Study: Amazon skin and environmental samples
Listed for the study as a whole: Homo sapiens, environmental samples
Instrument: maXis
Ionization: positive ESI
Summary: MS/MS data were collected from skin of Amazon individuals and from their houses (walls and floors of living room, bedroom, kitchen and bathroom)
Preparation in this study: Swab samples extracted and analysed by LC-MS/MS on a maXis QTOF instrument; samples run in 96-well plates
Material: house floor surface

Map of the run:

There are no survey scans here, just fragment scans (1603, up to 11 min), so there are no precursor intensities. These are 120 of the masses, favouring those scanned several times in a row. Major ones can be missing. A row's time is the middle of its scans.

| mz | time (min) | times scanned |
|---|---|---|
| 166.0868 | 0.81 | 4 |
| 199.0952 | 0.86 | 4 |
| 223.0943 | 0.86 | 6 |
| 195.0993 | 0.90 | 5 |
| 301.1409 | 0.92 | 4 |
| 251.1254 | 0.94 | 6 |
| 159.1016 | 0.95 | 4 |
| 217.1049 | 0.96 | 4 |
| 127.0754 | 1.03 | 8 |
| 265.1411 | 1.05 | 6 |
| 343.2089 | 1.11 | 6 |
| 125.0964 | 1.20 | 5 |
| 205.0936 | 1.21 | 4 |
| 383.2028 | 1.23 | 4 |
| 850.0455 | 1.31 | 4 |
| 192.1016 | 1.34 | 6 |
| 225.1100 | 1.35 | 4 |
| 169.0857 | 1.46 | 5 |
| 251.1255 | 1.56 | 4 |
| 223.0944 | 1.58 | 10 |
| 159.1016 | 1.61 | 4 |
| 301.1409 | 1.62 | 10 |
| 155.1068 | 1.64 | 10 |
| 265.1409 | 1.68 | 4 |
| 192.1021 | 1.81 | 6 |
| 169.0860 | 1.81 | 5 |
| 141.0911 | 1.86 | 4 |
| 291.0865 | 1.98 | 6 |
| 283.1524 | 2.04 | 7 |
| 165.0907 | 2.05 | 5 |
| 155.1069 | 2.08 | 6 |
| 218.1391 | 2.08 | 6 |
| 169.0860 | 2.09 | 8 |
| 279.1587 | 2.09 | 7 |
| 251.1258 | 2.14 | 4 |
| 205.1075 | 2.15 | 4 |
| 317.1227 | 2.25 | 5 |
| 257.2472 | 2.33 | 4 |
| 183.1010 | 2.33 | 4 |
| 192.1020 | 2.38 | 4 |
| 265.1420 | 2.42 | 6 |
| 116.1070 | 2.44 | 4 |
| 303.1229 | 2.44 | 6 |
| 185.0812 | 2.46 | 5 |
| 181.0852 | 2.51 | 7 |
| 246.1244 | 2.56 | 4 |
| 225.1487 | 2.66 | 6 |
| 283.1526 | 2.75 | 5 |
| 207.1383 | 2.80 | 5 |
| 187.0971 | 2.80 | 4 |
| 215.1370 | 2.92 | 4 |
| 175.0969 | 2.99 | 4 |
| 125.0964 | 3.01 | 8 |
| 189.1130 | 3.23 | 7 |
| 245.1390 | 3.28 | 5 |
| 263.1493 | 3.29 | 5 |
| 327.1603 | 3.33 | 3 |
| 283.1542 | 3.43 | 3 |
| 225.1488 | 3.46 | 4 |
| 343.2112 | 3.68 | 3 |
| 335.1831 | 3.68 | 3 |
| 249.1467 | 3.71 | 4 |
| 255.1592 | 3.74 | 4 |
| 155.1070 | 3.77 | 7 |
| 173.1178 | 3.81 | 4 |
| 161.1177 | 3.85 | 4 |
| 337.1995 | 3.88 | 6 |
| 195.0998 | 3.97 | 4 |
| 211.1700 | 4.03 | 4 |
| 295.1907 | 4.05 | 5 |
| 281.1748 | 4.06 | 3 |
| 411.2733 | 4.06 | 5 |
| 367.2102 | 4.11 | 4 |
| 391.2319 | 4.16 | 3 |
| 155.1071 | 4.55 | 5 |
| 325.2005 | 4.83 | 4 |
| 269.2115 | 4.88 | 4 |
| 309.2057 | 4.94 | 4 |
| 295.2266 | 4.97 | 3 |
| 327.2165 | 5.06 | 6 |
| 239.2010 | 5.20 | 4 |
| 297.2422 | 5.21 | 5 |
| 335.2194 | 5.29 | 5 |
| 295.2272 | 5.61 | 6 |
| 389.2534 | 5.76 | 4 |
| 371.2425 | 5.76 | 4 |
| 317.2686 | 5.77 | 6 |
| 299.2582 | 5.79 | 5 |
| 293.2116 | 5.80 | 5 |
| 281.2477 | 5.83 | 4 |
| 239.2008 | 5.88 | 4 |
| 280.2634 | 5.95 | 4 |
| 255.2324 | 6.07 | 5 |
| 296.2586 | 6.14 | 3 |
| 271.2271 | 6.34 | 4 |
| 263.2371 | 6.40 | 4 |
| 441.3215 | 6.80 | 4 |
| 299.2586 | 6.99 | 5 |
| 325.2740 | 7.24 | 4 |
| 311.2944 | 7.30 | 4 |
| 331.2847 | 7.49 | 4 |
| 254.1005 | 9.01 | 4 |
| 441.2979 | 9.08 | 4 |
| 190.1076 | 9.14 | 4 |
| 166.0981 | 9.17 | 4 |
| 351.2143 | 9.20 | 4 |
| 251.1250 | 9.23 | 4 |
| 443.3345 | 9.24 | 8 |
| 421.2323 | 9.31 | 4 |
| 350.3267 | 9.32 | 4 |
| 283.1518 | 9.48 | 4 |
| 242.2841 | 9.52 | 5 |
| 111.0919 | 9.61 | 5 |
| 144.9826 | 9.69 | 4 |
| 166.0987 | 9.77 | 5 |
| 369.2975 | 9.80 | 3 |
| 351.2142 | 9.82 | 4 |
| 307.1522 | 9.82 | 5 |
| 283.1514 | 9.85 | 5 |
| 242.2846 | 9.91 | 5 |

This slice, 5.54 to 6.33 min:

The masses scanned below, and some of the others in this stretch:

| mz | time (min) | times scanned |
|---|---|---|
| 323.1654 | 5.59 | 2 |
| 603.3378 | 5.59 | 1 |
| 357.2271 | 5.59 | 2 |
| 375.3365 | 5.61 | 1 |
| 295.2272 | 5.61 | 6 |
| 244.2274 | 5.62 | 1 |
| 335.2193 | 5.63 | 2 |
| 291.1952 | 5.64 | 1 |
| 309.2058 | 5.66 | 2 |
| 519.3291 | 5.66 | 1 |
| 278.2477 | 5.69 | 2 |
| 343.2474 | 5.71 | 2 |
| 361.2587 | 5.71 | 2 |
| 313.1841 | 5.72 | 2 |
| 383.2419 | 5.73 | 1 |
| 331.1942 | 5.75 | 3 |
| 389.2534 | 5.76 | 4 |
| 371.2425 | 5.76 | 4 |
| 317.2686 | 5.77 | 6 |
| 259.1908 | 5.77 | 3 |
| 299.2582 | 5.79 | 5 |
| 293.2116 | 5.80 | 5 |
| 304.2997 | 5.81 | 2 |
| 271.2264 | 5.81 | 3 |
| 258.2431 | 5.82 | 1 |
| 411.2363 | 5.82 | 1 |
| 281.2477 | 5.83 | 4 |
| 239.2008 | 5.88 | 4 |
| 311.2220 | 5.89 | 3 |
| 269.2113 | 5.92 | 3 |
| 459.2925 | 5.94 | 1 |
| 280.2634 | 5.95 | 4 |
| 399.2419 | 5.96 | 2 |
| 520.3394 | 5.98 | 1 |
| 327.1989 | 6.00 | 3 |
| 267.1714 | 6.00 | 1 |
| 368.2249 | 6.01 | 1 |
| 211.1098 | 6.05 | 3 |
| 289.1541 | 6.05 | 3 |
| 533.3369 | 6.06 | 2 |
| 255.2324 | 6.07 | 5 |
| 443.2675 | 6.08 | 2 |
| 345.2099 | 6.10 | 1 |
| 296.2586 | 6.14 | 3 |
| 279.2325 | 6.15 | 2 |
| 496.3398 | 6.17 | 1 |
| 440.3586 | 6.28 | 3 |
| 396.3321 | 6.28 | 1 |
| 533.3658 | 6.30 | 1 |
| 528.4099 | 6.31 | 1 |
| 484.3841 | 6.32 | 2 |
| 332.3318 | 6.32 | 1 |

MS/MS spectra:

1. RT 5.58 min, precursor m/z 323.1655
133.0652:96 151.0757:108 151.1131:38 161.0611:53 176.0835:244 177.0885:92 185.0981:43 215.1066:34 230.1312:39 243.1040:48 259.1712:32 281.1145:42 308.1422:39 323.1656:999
The ion is C21H23O3+. Estimated probability 0.94.
Fragment ions:
- 133.0652: C9H9O+
- 151.0757: C9H11O2+
- 176.0835: C11H12O2+•
- 215.1066: C14H15O2+
- 230.1312: C15H18O2+•
- 308.1422: C20H20O3+•
- 323.1656: C21H23O3+ precursor

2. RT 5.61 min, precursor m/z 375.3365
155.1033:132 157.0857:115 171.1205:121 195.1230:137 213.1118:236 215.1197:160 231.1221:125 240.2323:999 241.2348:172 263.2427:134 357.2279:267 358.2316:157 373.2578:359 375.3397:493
Best ion formula, uncertain: C24H43N2O+. This scan alone may not settle the call. Much of the strong signal is not assigned to this ion.

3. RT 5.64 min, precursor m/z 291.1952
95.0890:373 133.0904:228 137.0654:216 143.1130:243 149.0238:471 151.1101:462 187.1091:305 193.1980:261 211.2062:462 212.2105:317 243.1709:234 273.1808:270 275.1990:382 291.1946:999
Best ion formula, uncertain: C18H27O3+. Much of the strong signal is not assigned to this ion.

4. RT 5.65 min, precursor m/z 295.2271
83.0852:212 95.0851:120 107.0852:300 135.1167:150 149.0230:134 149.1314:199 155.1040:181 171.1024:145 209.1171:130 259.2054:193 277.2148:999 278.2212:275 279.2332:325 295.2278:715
The ion is C18H31O3+. Estimated probability 0.99.
Fragment ions:
- 83.0852: C6H11+
- 95.0851: C7H11+
- 107.0852: C8H11+
- 135.1167: C10H15+
- 149.1314: C11H17+
- 171.1024: C9H15O3+
- 209.1171: C12H17O3+ (C6H14 lost)
- 259.2054: C18H27O+ (2 H2O lost)
- 277.2148: C18H29O2+ (H2O lost)
- 295.2278: C18H31O3+ precursor

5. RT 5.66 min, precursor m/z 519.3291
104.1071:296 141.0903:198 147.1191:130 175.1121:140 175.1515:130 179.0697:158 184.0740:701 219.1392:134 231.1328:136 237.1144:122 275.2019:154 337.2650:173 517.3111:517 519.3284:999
Fragments with one fitting formula: 104.1071 C5H14NO+. Possible markers: 104.1071 (choline). Candidate ion formulas, none certain: C25H47N2O9+, score 0.17. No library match.

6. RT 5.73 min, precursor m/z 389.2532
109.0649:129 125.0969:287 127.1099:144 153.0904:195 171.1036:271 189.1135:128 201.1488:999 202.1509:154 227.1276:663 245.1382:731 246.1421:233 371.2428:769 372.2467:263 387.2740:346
Best ion formula, uncertain: C20H37O7+.
Fragment ions:
- 109.0649: C7H9O+
- 125.0969: C8H13O+
- 153.0904: C9H13O2+
- 201.1488: C11H21O3+
- 227.1276: C12H19O4+
- 245.1382: C12H21O5+
- 371.2428: C20H35O6+ (H2O lost)

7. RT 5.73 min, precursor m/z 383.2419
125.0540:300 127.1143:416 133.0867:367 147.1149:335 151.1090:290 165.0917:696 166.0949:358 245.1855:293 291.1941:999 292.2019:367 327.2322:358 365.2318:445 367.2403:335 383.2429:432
Best ion formula, uncertain: C19H36NaO6+. Another ion of the same compound would help confirm this.

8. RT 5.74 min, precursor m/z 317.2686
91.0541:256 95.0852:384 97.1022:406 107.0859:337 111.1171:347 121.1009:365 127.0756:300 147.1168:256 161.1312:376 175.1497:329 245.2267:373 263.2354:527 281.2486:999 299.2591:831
C18H37O4+; most likely C18H36O4 as [M+H]+. No structure assigned. Estimated probability 1.00.
Fragment ions:
- 91.0541: C7H7+
- 95.0852: C7H11+
- 97.1022: C7H13+
- 107.0859: C8H11+
- 111.1171: C8H15+
- 121.1009: C9H13+
- 127.0756: C7H11O2+
- 147.1168: C11H15+
- 245.2267: C18H29+
- 263.2354: C18H31O+ (3 H2O lost)
- 281.2486: C18H33O2+ (2 H2O lost)
- 299.2591: C18H35O3+ (H2O lost)
Chance of each structure for C18H36O4 [M+H]+:
- 0.16 9,10-Dihydroxystearic acid, CCCCCCCCC(O)C(O)CCCCCCCC(=O)O
- 0.12 11,18-dihydroxyoctadecanoic acid, O=C(O)CCCCCCCCCC(O)CCCCCCCO
- 0.10 9,18-dihydroxyoctadecanoic acid, O=C(O)CCCCCCCC(O)CCCCCCCCCO
- 0.06 10,18-dihydroxyoctadecanoic acid, O=C(O)CCCCCCCCC(O)CCCCCCCCO
- 0.04 3,18-dihydroxyoctadecanoate, O=C(O)CC(O)CCCCCCCCCCCCCCCO
- 0.52 something else

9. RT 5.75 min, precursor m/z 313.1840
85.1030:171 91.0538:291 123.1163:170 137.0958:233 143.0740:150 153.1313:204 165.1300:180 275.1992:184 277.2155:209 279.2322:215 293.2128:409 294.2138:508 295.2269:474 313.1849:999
Fragments with one fitting formula: 123.1163 C9H15+, 91.0538 C7H7+. Possible markers: 91.0538 (benzyl or tropylium). Formula: undetermined. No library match.

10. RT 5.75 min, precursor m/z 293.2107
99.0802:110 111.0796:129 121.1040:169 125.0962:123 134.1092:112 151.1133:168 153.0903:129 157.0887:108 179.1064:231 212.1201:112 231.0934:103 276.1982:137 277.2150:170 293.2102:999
The ion is C18H29O3+. This scan alone may not settle the call.

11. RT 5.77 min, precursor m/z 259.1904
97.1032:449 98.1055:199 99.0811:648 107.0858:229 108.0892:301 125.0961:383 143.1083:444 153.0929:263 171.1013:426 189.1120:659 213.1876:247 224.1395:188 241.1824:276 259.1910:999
C14H27O4+; most likely C14H26O4 as [M+H]+. No structure assigned. Much of the strong signal is not assigned to this ion.

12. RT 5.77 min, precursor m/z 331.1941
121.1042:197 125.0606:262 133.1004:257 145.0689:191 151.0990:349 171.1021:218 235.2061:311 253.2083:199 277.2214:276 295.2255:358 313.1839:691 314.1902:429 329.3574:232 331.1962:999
Neutral losses: H2O to 313.1839. Fragments with one fitting formula: 171.1021 C9H15O3+, 133.1004 C10H13+, 125.0606 C7H9O2+. Formula: undetermined. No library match.

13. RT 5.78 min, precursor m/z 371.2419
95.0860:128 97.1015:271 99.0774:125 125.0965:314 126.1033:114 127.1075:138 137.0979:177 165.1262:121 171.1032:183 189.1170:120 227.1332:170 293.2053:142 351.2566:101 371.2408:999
Best ion formula, uncertain: C20H35O6+. This scan alone may not settle the call.

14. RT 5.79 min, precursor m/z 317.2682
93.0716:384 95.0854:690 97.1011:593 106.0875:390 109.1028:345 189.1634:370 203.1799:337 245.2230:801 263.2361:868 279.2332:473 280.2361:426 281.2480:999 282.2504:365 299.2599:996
The ion is C18H37O4+.

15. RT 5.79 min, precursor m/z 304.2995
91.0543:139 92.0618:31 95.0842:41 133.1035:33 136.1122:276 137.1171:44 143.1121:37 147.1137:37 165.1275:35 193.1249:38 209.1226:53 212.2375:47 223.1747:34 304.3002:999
Best ion formula, uncertain: C21H38N+.

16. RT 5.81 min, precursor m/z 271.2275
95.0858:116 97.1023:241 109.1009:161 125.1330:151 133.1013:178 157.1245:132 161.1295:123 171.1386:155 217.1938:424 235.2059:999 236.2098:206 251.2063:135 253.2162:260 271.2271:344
The ion is C16H31O3+. Estimated probability 0.95.
Fragment ions:
- 95.0858: C7H11+
- 109.1009: C8H13+
- 125.1330: C9H17+
- 133.1013: C10H13+
- 171.1386: C10H19O2+
- 217.1938: C16H25+ (3 H2O lost)
- 235.2059: C16H27O+ (2 H2O lost)
- 253.2162: C16H29O2+ (H2O lost)
- 271.2271: C16H31O3+ precursor

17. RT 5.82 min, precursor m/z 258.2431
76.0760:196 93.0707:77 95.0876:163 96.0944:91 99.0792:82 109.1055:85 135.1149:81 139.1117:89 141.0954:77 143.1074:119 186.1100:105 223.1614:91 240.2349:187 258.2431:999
C15H32NO2+; most likely C15H31NO2 as [M+H]+. No structure assigned.

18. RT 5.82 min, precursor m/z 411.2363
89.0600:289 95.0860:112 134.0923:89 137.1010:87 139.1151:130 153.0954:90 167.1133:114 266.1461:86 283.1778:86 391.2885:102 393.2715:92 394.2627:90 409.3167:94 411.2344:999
The ion is C20H36NaO7+. Another ion of the same compound would help confirm this.

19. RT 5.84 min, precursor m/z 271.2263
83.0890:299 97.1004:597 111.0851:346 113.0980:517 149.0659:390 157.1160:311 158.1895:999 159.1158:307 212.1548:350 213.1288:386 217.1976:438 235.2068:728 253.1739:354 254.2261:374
Best ion formula, uncertain: C16H31O3+.

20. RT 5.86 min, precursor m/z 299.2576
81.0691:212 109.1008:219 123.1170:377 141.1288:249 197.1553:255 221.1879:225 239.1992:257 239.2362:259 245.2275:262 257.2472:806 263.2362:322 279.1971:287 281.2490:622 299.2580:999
C18H35O3+; most likely C18H34O3 as [M+H]+. No structure assigned.

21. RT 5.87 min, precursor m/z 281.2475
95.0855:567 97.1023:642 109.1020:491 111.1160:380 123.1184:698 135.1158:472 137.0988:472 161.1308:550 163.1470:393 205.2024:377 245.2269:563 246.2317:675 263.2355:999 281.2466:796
The ion is C18H33O2+. This scan alone may not settle the call. Much of the strong signal is not assigned to this ion.

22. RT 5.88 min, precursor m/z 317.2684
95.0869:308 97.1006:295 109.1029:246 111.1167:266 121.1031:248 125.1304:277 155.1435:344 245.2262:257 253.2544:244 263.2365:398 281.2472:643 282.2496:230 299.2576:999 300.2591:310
The ion is C18H37O4+. Estimated probability 0.99.
Fragment ions:
- 97.1006: C7H13+
- 111.1167: C8H15+
- 155.1435: C10H19O+
- 245.2262: C18H29+
- 263.2365: C18H31O+ (3 H2O lost)
- 281.2472: C18H33O2+ (2 H2O lost)
- 299.2576: C18H35O3+ (H2O lost)
Chance of each structure for C18H36O4 [M+H]+:
- 0.04 9,10-Dihydroxystearic acid, CCCCCCCCC(O)C(O)CCCCCCCC(=O)O
- 0.04 8,11-dihydroxyoctadecanoic acid, CCCCCCCC(O)CCC(O)CCCCCCC(=O)O
- 0.03 7,8-dihydroxy stearic acid, CCCCCCCCCCC(O)C(O)CCCCCC(=O)O
- 0.89 something else

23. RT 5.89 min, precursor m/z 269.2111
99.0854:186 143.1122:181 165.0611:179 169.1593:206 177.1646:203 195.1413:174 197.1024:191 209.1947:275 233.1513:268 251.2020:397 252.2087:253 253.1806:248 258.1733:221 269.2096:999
Best ion formula, uncertain: C16H29O3+. Much of the strong signal is not assigned to this ion.

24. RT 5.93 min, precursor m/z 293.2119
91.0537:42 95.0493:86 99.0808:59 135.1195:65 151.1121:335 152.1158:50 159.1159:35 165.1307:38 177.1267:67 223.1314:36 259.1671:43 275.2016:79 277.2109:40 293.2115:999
The ion is C18H29O3+. Estimated probability 0.98.
Fragment ions:
- 91.0537: C7H7+
- 95.0493: C6H7O+
- 99.0808: C6H11O+
- 151.1121: C10H15O+
- 159.1159: C12H15+
- 177.1267: C12H17O+
- 275.2016: C18H27O2+ (H2O lost)
- 293.2115: C18H29O3+ precursor
Chance of each structure for C18H28O3 [M+H]+:
- 0.04 12,13(S)-EOTrE, CCC=CCC1OC1=CC=CCCCCCCCC(=O)O
- 0.96 something else

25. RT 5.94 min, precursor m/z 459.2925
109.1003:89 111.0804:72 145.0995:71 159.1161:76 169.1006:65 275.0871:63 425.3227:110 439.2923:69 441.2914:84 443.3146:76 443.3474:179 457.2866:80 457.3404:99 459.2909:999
Fragments with one fitting formula: 169.1006 C13H13+, 159.1161 C12H15+. Formula: undetermined. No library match.

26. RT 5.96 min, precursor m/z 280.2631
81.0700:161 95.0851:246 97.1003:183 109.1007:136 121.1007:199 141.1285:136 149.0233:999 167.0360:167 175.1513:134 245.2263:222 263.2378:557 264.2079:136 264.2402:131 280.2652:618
Best ion formula, uncertain: C18H34NO+.

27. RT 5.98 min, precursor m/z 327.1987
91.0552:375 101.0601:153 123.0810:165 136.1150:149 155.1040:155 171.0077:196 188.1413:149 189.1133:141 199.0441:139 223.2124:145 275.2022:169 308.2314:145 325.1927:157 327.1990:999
Best ion formula, uncertain: C18H31O3S+. This scan alone may not settle the call.

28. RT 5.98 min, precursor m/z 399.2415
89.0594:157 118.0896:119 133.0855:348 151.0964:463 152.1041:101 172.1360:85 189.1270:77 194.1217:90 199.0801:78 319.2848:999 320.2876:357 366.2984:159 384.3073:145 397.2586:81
Best ion formula, uncertain: C18H39O7S+. Estimated probability 0.57.
Fragment ions:
- 89.0594: C4H9O2+
- 133.0855: C6H13O3+
- 151.0964: C6H15O4+
- 189.1270: C13H17O+
- 199.0801: C6H15O7+
- 319.2848: C18H39O4+ (SO3 lost)
Chance of each structure for C18H38O7S [M+H]+:
- 0.45 2-[2-(2-dodecoxyethoxy)ethoxy]ethyl hydrogen sulfate, CCCCCCCCCCCCOCCOCCOCCOS(=O)(=O)O
- 0.55 something else

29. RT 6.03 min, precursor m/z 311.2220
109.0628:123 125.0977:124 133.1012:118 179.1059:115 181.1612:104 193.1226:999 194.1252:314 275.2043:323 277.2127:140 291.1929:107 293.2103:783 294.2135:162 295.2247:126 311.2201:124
The ion is C18H31O4+. Estimated probability 0.98.
Fragment ions:
- 133.1012: C10H13+
- 179.1059: C11H15O2+
- 193.1226: C12H17O2+
- 293.2103: C18H29O3+ (H2O lost)
- 311.2201: C18H31O4+ precursor

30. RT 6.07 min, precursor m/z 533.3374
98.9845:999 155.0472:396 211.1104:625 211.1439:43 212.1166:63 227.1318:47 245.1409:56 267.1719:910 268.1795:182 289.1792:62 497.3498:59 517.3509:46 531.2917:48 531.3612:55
The ion is C24H55O8P2+. Estimated probability 0.93.
Fragment ions:
- 98.9845: H4O4P+
- 155.0472: C4H12O4P+
- 267.1719: C12H28O4P+
- 289.1792: C18H25O3+

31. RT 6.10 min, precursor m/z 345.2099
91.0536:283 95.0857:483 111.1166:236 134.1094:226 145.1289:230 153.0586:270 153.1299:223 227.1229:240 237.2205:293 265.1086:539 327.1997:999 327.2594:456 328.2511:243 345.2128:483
Neutral losses: H2O to 327.1997. Fragments with one fitting formula: 111.1166 C8H15+, 95.0857 C7H11+, 91.0536 C7H7+. Possible markers: 91.0536 (benzyl or tropylium). Formula: undetermined. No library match.

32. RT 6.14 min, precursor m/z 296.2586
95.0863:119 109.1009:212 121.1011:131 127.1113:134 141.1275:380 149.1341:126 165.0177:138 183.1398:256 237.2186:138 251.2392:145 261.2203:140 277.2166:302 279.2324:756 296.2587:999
The ion is C18H34NO2+. Estimated probability 1.00.
Fragment ions:
- 95.0863: C7H11+
- 109.1009: C8H13+
- 121.1011: C9H13+
- 127.1113: C8H15O+
- 141.1275: C9H17O+
- 261.2203: C18H29O+ (H2O + NH3 lost)
- 279.2324: C18H31O2+ (NH3 lost)
- 296.2587: C18H34NO2+ precursor

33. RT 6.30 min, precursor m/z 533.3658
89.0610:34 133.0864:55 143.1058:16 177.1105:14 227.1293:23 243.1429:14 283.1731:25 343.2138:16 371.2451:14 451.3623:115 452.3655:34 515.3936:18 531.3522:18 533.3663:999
Best ion formula, uncertain: C26H54NaO9+. Another ion of the same compound would help confirm this. Estimated probability 0.59.
Fragment ions:
- 133.0864: C6H13O3+
- 143.1058: C8H15O2+
- 227.1293: C12H19O4+
- 451.3623: C24H51O7+ (C2H3NaO2 lost)
- 533.3663: C26H54NaO9+ precursor

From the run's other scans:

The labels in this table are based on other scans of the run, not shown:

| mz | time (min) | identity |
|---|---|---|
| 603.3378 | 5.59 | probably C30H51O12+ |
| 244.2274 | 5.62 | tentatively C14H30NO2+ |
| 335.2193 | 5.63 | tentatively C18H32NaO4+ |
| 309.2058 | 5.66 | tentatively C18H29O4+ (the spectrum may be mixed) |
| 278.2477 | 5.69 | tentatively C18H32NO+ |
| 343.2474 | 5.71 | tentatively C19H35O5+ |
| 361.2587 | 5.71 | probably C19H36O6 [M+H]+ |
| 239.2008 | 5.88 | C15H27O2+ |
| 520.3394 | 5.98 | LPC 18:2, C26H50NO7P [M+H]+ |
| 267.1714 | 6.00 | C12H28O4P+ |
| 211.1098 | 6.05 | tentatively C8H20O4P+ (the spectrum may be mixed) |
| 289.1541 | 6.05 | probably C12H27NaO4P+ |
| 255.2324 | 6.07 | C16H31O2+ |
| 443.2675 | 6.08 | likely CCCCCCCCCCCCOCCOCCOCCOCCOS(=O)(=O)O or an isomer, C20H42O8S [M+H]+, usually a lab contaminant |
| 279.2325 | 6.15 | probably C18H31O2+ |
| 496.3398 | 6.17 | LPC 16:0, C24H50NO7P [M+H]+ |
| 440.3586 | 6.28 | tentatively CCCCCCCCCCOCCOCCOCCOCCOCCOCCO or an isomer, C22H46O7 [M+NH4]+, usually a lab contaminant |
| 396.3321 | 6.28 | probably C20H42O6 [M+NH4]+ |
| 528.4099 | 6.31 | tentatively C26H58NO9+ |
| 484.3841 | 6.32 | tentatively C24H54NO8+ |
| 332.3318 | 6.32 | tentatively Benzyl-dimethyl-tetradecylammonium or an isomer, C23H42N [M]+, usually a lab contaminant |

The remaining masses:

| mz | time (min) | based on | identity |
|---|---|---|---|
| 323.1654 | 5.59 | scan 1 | C21H23O3+ |
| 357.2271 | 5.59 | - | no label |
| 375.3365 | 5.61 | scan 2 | tentatively C24H43N2O+ (the spectrum may be mixed) |
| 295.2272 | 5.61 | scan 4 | C18H31O3+ |
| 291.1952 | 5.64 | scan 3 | tentatively C18H27O3+ (the spectrum may be mixed) |
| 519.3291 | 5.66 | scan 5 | no label |
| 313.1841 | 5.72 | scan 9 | no label |
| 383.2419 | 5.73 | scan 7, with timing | probably [M+Na]+ of the molecule that gives 361.2587 (C19H36O6) |
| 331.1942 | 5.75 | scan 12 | no label |
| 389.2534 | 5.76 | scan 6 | tentatively C20H37O7+ |
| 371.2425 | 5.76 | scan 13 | tentatively C20H35O6+ |
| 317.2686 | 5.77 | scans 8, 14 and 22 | probably C18H36O4 [M+H]+ |
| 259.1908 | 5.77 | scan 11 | probably C14H26O4 [M+H]+ (the spectrum may be mixed) |
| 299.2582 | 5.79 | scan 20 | probably C18H34O3 [M+H]+ |
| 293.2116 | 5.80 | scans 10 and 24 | probably C18H29O3+ |
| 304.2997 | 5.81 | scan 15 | tentatively C21H38N+ |
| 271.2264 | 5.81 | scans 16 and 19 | C16H31O3+ |
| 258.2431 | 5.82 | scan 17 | probably C15H31NO2 [M+H]+ |
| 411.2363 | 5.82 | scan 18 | probably C20H36NaO7+ |
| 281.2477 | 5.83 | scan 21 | probably C18H33O2+ (the spectrum may be mixed) |
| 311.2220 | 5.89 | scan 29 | C18H31O4+ |
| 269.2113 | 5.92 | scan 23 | tentatively C16H29O3+ (the spectrum may be mixed) |
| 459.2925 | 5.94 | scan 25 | no label |
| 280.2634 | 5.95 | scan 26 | tentatively C18H34NO+ |
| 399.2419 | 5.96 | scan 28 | tentatively C18H39O7S+ |
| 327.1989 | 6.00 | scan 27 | tentatively C18H31O3S+ |
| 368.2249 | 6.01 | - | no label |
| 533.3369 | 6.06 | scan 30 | C24H55O8P2+ |
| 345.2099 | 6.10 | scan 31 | no label |
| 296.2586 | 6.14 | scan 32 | C18H34NO2+ |
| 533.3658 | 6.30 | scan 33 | tentatively C26H54NaO9+ |

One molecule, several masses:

- At 5.71 min, 2 masses probably come from one molecule, C19H36O6: 361.2587 [M+H]+ and 383.2419 [M+Na]+.